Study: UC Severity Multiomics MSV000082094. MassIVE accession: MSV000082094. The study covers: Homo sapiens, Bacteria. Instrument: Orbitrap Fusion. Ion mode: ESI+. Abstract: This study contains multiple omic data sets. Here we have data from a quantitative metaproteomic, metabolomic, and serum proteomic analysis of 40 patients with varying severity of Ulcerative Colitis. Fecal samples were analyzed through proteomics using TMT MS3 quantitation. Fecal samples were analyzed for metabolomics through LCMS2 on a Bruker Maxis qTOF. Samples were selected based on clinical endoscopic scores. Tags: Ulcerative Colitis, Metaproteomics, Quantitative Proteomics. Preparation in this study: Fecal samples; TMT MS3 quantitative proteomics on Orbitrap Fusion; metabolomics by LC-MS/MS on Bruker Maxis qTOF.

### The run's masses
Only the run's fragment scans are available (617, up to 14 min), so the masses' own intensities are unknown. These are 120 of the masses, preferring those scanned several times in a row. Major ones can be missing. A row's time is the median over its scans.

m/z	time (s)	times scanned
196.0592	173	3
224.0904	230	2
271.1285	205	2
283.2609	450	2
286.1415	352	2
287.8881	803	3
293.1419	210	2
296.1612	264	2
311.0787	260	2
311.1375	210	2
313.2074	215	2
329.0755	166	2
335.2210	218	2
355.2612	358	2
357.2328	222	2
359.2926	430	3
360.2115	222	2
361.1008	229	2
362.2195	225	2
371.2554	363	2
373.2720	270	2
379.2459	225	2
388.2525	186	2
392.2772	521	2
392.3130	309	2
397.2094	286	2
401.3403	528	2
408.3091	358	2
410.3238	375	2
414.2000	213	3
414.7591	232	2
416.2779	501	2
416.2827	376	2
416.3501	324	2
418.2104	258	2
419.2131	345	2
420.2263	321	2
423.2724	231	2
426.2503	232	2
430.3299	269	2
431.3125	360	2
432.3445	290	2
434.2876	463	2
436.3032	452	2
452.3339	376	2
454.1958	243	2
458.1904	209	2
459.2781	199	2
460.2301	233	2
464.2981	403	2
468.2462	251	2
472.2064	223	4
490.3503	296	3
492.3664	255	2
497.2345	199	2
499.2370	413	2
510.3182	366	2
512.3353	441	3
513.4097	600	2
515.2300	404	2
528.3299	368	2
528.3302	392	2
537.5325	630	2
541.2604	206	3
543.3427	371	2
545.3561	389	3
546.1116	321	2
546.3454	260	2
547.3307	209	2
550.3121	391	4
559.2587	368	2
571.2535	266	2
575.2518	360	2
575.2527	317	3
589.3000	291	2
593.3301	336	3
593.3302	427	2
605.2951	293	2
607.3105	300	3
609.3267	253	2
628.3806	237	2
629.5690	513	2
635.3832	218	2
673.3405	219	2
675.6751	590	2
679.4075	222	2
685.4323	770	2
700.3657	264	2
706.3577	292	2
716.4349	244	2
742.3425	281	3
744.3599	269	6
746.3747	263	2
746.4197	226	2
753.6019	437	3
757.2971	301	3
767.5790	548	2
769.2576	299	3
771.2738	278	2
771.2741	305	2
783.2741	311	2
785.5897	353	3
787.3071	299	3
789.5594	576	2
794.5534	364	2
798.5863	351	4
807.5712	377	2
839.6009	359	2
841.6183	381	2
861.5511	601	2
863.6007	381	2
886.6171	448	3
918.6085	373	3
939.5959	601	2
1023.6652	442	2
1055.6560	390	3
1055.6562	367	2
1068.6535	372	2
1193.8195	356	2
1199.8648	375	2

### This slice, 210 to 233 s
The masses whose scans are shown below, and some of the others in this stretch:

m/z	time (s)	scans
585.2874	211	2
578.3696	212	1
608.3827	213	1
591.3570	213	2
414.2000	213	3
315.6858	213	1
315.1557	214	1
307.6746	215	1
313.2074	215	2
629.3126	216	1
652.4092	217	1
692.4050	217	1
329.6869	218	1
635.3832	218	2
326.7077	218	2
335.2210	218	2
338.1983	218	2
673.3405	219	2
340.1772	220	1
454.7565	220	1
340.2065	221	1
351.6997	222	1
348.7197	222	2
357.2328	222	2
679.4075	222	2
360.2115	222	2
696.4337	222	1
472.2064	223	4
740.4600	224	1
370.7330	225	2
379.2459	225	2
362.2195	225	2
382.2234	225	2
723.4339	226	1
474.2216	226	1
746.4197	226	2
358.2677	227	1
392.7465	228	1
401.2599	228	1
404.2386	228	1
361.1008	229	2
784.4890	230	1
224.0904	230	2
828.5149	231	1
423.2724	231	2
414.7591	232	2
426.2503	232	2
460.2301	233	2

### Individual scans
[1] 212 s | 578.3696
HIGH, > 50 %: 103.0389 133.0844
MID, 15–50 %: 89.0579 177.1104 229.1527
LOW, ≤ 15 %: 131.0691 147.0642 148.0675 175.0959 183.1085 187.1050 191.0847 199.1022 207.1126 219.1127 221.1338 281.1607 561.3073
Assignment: Ion formula probably C25H56NO13+. Confidence 0.58.
Candidates for C25H52O13 [M+NH4]+, with the chance of each:
- COCCOCCOCCOCCOCCOCCOCCOCCOCCOCCOCCOCCO, p=39%
- something else, p=61%
Fragment ions:
- 103.0389 C4H7O3+
- 131.0691 C6H11O3+
- 133.0844 C6H13O3+
- 147.0642 C6H11O4+
- 175.0959 C8H15O4+
- 177.1104 C8H17O4+
- 191.0847 C15H11+

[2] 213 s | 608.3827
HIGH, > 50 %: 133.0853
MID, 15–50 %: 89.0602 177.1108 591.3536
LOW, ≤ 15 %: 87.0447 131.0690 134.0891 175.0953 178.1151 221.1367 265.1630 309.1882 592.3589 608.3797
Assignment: Level 3: C26H54O14 | [M+NH4]+ | HO-PEG13-OH or isomer | C(CO)OCCOCCOCCOCCOCCOCCOCCOCCOCCOCCOCCOCCO.
Fragment ions:
- 87.0447 C4H7O2+
- 89.0602 C4H9O2+
- 133.0853 C6H13O3+
- 177.1108 C8H17O4+
- 221.1367 C10H21O5+
- 265.1630 C12H25O6+
- 591.3536 C26H55O14+
- 608.3797 C26H58NO14+ (precursor)

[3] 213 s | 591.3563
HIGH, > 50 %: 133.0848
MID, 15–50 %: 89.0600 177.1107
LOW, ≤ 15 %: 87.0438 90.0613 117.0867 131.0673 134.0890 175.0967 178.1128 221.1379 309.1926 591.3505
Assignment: Appears at about the same time as scan 2, and the two masses fit one molecule, C26H54O14, as [M+NH4]+ there and [M+H]+ here. C26H54O14, [M+H]+: HO-PEG13-OH or an isomer (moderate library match). OCCOCCOCCOCCOCCOCCOCCOCCOCCOCCOCCOCCOCCO.
Fragment ions:
- 87.0438 C4H7O2+
- 89.0600 C4H9O2+
- 133.0848 C6H13O3+
- 175.0967 C8H15O4+
- 177.1107 C8H17O4+
- 221.1379 C10H21O5+
- 591.3505 C26H55O14+ (precursor)

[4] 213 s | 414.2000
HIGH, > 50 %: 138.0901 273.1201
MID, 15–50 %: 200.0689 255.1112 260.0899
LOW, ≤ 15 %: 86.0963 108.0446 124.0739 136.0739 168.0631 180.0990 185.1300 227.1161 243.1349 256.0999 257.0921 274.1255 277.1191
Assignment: Ion formula probably C22H28N3O5+. A better scan would help confirm this. Confidence 0.71.
Fragment ions:
- 86.0963 C5H12N+
- 108.0446 C6H6NO+
- 124.0739 C7H10NO+
- 136.0739 C8H10NO+
- 138.0901 C8H12NO+
- 200.0689 C12H10NO2+
- 227.1161 C14H15N2O+
- 255.1112 C15H15N2O2+
- 257.0921 C14H13N2O3+
- 260.0899 C14H14NO4+
- 273.1201 C15H17N2O3+

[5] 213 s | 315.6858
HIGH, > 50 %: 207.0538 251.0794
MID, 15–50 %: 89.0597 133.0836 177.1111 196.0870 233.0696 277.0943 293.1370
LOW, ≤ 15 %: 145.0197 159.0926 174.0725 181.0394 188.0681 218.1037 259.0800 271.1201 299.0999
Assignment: Fragments with one fitting formula: 89.0597 C4H9O2+. Formula: undetermined. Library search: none.

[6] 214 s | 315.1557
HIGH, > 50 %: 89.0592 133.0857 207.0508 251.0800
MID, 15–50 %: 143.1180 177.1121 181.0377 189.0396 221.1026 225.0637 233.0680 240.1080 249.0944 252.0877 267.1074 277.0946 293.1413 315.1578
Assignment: Fragments with one fitting formula: 143.1180 C7H15N2O+, 89.0592 C4H9O2+. Formula: undetermined. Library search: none.

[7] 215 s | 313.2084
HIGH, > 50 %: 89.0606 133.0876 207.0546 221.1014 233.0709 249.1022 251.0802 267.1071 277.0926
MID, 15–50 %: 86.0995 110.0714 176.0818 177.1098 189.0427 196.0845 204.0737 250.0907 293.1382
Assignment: Formula: undetermined. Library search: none.

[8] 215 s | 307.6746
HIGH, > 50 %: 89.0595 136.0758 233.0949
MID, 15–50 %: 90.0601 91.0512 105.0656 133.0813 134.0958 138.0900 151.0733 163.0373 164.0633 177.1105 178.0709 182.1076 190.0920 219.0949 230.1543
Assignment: Fragments with one fitting formula: 89.0595 C4H9O2+. Formula: undetermined. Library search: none.

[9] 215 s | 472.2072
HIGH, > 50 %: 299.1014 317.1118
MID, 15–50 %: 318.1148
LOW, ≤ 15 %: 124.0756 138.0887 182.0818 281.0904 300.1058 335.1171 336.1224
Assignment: Ion formula probably C24H30N3O7+. Confidence 0.51.
Fragment ions:
- 281.0904 C16H13N2O3+
- 299.1014 C16H15N2O4+
- 317.1118 C16H17N2O5+

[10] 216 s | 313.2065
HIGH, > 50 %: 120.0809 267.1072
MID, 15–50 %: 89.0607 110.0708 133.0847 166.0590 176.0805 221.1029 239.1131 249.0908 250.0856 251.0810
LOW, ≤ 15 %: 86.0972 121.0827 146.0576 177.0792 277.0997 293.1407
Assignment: Fragments with one fitting formula: 120.0809 C8H10N+, 86.0972 C5H12N+. Formula: undetermined. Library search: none.

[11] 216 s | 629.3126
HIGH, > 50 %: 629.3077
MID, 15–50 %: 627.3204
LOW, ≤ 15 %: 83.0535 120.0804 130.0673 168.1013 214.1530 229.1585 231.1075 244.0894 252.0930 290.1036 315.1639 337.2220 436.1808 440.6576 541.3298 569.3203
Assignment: Elutes with scan 2, and together they fit one molecule, C26H54O14, as [M+NH4]+ there and [M+K]+ here. Without that clue: Fragments with one fitting formula: 120.0804 C8H10N+. Formula: undetermined. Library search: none.

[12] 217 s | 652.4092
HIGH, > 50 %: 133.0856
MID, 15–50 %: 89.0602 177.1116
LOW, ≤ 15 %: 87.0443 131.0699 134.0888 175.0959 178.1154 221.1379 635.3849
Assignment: Formula C28H58O15, ion [M+NH4]+. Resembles HO-PEG14-OH (OCCOCCOCCOCCOCCOCCOCCOCCOCCOCCOCCOCCOCCOCCO) but not peak for peak; possibly an isomer.
Fragment ions:
- 87.0443 C4H7O2+
- 89.0602 C4H9O2+
- 131.0699 C6H11O3+
- 133.0856 C6H13O3+
- 175.0959 C8H15O4+
- 177.1116 C8H17O4+
- 221.1379 C10H21O5+
- 635.3849 C28H59O15+

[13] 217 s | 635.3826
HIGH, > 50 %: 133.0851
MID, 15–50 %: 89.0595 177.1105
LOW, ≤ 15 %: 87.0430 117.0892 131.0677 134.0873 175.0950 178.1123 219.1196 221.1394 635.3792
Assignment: Comes out with scan 12, and the two masses fit one molecule, C28H58O15, as [M+NH4]+ there and [M+H]+ here. [M+H]+ of C28H58O15; best candidate, uncertain: HO-PEG14-OH, OCCOCCOCCOCCOCCOCCOCCOCCOCCOCCOCCOCCOCCOCCO. Confidence 0.66. Class: Organooxygen compounds.
Candidates for C28H58O15 [M+H]+, with the chance of each:
- HO-PEG14-OH, OCCOCCOCCOCCOCCOCCOCCOCCOCCOCCOCCOCCOCCOCCO, p=66%
- something else, p=34%
Fragment ions:
- 87.0430 C4H7O2+
- 89.0595 C4H9O2+
- 133.0851 C6H13O3+
- 175.0950 C8H15O4+
- 177.1105 C8H17O4+
- 635.3792 C28H59O15+ (precursor)

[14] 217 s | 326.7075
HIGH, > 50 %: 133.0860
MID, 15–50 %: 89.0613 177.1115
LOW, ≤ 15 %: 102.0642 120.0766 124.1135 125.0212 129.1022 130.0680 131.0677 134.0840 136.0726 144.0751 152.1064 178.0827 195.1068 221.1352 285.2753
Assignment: Formula: undetermined. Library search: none.

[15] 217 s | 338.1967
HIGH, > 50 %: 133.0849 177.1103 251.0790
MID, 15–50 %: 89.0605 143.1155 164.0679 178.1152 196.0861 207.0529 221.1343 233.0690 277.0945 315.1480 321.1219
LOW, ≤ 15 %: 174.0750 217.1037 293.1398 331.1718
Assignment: Losses from the precursor: C2H7N to 293.1398. Fragments with one fitting formula: 89.0605 C4H9O2+. Formula: undetermined. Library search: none.

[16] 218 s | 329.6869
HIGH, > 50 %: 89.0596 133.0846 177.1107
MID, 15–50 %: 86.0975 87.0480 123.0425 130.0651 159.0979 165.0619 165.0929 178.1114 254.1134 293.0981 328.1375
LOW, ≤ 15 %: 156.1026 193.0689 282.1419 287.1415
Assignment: Fragments with one fitting formula: 89.0596 C4H9O2+. Formula: undetermined. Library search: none.

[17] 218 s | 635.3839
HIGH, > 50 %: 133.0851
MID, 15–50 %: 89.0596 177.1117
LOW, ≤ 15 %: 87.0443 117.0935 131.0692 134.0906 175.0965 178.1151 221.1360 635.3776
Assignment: Elutes with scan 12, and together they fit one molecule, C28H58O15, as [M+NH4]+ there and [M+H]+ here. [M+H]+ of C28H58O15; best candidate, uncertain: HO-PEG14-OH, OCCOCCOCCOCCOCCOCCOCCOCCOCCOCCOCCOCCOCCOCCO. Confidence 0.67. Class: Organooxygen compounds.
Candidates for C28H58O15 [M+H]+, with the chance of each:
- HO-PEG14-OH, OCCOCCOCCOCCOCCOCCOCCOCCOCCOCCOCCOCCOCCOCCO, p=67%
- something else, p=33%
Fragment ions:
- 87.0443 C4H7O2+
- 89.0596 C4H9O2+
- 133.0851 C6H13O3+
- 175.0965 C8H15O4+
- 177.1117 C8H17O4+
- 221.1360 C10H21O5+
- 635.3776 C28H59O15+ (precursor)

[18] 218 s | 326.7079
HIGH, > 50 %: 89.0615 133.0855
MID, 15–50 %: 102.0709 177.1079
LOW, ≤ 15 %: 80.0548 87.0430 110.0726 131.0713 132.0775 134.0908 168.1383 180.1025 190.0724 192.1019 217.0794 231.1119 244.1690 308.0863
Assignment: Fragments with one fitting formula: 87.0430 C4H7O2+. Formula: undetermined. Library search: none.

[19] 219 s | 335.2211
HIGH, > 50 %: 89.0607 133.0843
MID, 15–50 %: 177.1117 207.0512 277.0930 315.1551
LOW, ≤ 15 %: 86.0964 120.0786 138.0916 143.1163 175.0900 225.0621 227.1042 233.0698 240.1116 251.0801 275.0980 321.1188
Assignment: Fragments with one fitting formula: 86.0964 C5H12N+. Formula: undetermined. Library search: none.

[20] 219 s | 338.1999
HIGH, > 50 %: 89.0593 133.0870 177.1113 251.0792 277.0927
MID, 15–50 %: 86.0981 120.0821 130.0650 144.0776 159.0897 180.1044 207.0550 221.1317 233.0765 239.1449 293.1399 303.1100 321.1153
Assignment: Fragments with one fitting formula: 130.0650 C9H8N+, 89.0593 C4H9O2+. Formula: undetermined. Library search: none.

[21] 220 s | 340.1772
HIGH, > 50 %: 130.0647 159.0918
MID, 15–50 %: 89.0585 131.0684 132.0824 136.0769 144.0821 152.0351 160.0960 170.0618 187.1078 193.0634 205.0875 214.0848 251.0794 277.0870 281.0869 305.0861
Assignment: Fragments with one fitting formula: 130.0647 C9H8N+, 89.0585 C4H9O2+. Formula: undetermined. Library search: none.

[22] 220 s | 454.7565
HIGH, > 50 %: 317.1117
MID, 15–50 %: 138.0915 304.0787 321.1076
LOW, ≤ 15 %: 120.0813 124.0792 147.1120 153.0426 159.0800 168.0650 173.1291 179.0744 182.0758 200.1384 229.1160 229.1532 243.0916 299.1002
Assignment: Fragments with one fitting formula: 138.0915 C8H12NO+, 120.0813 C8H10N+. Formula: undetermined. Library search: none.

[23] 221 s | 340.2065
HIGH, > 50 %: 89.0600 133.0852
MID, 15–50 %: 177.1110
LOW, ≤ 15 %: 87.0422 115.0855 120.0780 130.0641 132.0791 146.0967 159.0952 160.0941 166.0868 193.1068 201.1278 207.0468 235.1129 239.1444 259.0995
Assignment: Fragments with one fitting formula: 146.0967 C10H12N+, 130.0641 C9H8N+, 115.0855 C5H11N2O+, 89.0600 C4H9O2+. Formula: undetermined. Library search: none.

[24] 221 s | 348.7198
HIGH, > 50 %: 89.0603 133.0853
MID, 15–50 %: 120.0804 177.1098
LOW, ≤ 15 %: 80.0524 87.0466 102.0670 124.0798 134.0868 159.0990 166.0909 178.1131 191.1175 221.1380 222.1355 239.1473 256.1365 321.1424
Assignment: Fragments with one fitting formula: 120.0804 C8H10N+, 89.0603 C4H9O2+. Formula: undetermined. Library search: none.

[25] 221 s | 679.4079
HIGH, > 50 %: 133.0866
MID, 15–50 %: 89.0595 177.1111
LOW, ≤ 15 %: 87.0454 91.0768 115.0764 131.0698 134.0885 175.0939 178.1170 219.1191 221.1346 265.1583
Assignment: Ion formula probably C30H63O16+. A better scan would help confirm this.

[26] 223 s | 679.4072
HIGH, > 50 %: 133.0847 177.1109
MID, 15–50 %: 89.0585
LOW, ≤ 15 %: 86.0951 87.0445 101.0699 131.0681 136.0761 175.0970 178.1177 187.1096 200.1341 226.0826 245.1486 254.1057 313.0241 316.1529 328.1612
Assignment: Likely HO-PEG15-OH, OCCOCCOCCOCCOCCOCCOCCOCCOCCOCCOCCOCCOCCOCCOCCO (C30H62O16, [M+H]+). Confidence 0.85. Class: Organooxygen compounds.
Candidates for C30H62O16 [M+H]+, with the chance of each:
- HO-PEG15-OH, OCCOCCOCCOCCOCCOCCOCCOCCOCCOCCOCCOCCOCCOCCOCCO, p=85%
- something else, p=15%
Fragment ions:
- 87.0445 C4H7O2+
- 89.0585 C4H9O2+ from *CCOCCO
- 133.0847 C6H13O3+ from *CCOCCOCCO
- 175.0970 C8H15O4+
- 177.1109 C8H17O4+ from *CCOCCOCCOCCO
- 187.1096 C13H15O+

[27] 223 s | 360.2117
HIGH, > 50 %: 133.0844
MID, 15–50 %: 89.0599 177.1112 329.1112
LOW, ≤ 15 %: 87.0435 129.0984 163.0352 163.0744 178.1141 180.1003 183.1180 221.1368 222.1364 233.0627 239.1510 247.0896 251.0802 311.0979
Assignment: Ion formula probably C16H30N3O6+. The call may need more than this one scan. Confidence 0.67.
Fragment ions:
- 87.0435 C4H7O2+
- 89.0599 C4H9O2+
- 133.0844 C6H13O3+
- 163.0352 C4H7N2O5+
- 163.0744 C10H11O2+
- 177.1112 C8H17O4+
- 180.1003 C10H14NO2+
- 221.1368 C10H21O5+
- 239.1510 C13H21NO3+•
- 247.0896 C9H15N2O6+

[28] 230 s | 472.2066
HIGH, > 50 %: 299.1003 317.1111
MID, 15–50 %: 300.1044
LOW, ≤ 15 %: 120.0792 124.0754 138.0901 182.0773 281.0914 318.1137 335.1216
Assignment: Ion formula probably C24H30N3O7+. Confidence 0.51.
Fragment ions:
- 120.0792 C8H10N+
- 124.0754 C7H10NO+
- 138.0901 C8H12NO+
- 299.1003 C16H15N2O4+
- 317.1111 C16H17N2O5+

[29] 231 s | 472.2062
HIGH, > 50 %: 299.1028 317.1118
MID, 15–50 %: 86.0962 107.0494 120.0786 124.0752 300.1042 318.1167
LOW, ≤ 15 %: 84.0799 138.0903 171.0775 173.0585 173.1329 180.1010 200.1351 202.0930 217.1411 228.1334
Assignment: Tentative formulas, best first: C22H35NO8P+, score 0.52. If C22H35NO8P+: assigned product ions: 317.1118 C14H22O6P+, 299.1028 C14H20O5P+, 228.1334 C8H23NO4P+, 217.1411 C11H21O4+, 180.1010 C10H14NO2+, 173.1329 C13H17+, 173.0585 C11H9O2+, 171.0775 C5H16O4P+, 138.0903 C8H12NO+, 124.0752 C7H10NO+, 107.0494 C7H7O+, 86.0962 C5H12N+, 84.0799 C5H10N+. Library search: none.

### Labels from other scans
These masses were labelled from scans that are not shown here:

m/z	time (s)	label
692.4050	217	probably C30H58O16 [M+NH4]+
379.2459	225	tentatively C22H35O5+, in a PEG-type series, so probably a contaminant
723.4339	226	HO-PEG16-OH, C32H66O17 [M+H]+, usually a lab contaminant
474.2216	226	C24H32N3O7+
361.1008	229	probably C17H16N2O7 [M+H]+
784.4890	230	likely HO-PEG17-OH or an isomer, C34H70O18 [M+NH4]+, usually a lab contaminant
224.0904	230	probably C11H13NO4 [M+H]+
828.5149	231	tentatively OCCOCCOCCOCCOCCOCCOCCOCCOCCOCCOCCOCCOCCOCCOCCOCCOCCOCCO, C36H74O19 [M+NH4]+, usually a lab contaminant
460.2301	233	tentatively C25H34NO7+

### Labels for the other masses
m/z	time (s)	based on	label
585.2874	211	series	likely a PEG-type polymer or detergent, in a series with steps of C2H4O
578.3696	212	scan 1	tentatively C25H56NO13+
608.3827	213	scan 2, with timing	probably [M+NH4]+ of the molecule that gives 591.3570 (tentatively HO-PEG13-OH or an isomer), usually a lab contaminant
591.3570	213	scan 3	tentatively HO-PEG13-OH or an isomer, C26H54O14 [M+H]+, usually a lab contaminant
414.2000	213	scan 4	tentatively C22H28N3O5+
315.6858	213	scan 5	unknown
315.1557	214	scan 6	unknown
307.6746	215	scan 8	unknown
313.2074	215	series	likely a PEG-type polymer or detergent, in a series with steps of C2H4O
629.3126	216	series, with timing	probably [M+K]+ of the molecule that gives 591.3570 (tentatively HO-PEG13-OH or an isomer), usually a lab contaminant
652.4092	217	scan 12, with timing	probably [M+NH4]+ of the molecule that gives 635.3832 (tentatively HO-PEG14-OH), usually a lab contaminant
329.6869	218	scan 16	unknown
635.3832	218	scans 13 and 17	tentatively HO-PEG14-OH, C28H58O15 [M+H]+, usually a lab contaminant
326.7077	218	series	likely a PEG-type polymer or detergent, in a series with steps of C2H4O
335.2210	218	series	likely a PEG-type polymer or detergent, in a series with steps of C2H4O
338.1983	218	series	likely a PEG-type polymer or detergent, in a series with steps of C2H4O
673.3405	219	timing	probably [M+K]+ of the molecule that gives 635.3832 (tentatively HO-PEG14-OH), usually a lab contaminant
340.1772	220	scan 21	unknown
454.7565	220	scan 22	unknown
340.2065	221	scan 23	unknown
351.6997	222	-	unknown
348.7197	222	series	likely a PEG-type polymer or detergent, in a series with steps of C2H4O
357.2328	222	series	likely a PEG-type polymer or detergent, in a series with steps of C2H4O
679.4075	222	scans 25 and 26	likely HO-PEG15-OH, C30H62O16 [M+H]+, usually a lab contaminant
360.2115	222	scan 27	tentatively C16H30N3O6+
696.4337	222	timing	probably [M+NH4]+ of the molecule that gives 679.4075 (likely HO-PEG15-OH), usually a lab contaminant
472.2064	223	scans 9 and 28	tentatively C24H30N3O7+
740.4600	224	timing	probably [M+NH4]+ of the molecule that gives 723.4339 (HO-PEG16-OH), usually a lab contaminant
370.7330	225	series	likely a PEG-type polymer or detergent, in a series with steps of C2H4O
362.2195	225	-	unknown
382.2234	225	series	likely a PEG-type polymer or detergent, in a series with steps of C2H4O
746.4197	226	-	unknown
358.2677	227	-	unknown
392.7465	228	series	likely a PEG-type polymer or detergent, in a series with steps of C2H4O
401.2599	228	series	likely a PEG-type polymer or detergent, in a series with steps of C2H4O
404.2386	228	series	likely a PEG-type polymer or detergent, in a series with steps of C2H4O
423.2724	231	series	likely a PEG-type polymer or detergent, in a series with steps of C2H4O
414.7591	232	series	likely a PEG-type polymer or detergent, in a series with steps of C2H4O
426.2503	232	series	likely a PEG-type polymer or detergent, in a series with steps of C2H4O

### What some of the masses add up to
- At 213 s, 3 masses probably come from one molecule, tentatively HO-PEG13-OH or an isomer (C26H54O14), usually a lab contaminant: 591.3570 [M+H]+, 608.3827 [M+NH4]+ and 629.3126 [M+K]+.
- At 218 s, 3 masses probably come from one molecule, tentatively HO-PEG14-OH (C28H58O15), usually a lab contaminant: 635.3832 [M+H]+, 652.4092 [M+NH4]+ and 673.3405 [M+K]+.
- At 222 s, 2 masses probably come from one molecule, likely HO-PEG15-OH (C30H62O16), usually a lab contaminant: 679.4075 [M+H]+ and 696.4337 [M+NH4]+.
- At 226 s, 2 masses probably come from one molecule, HO-PEG16-OH (C32H66O17), usually a lab contaminant: 723.4339 [M+H]+ and 740.4600 [M+NH4]+.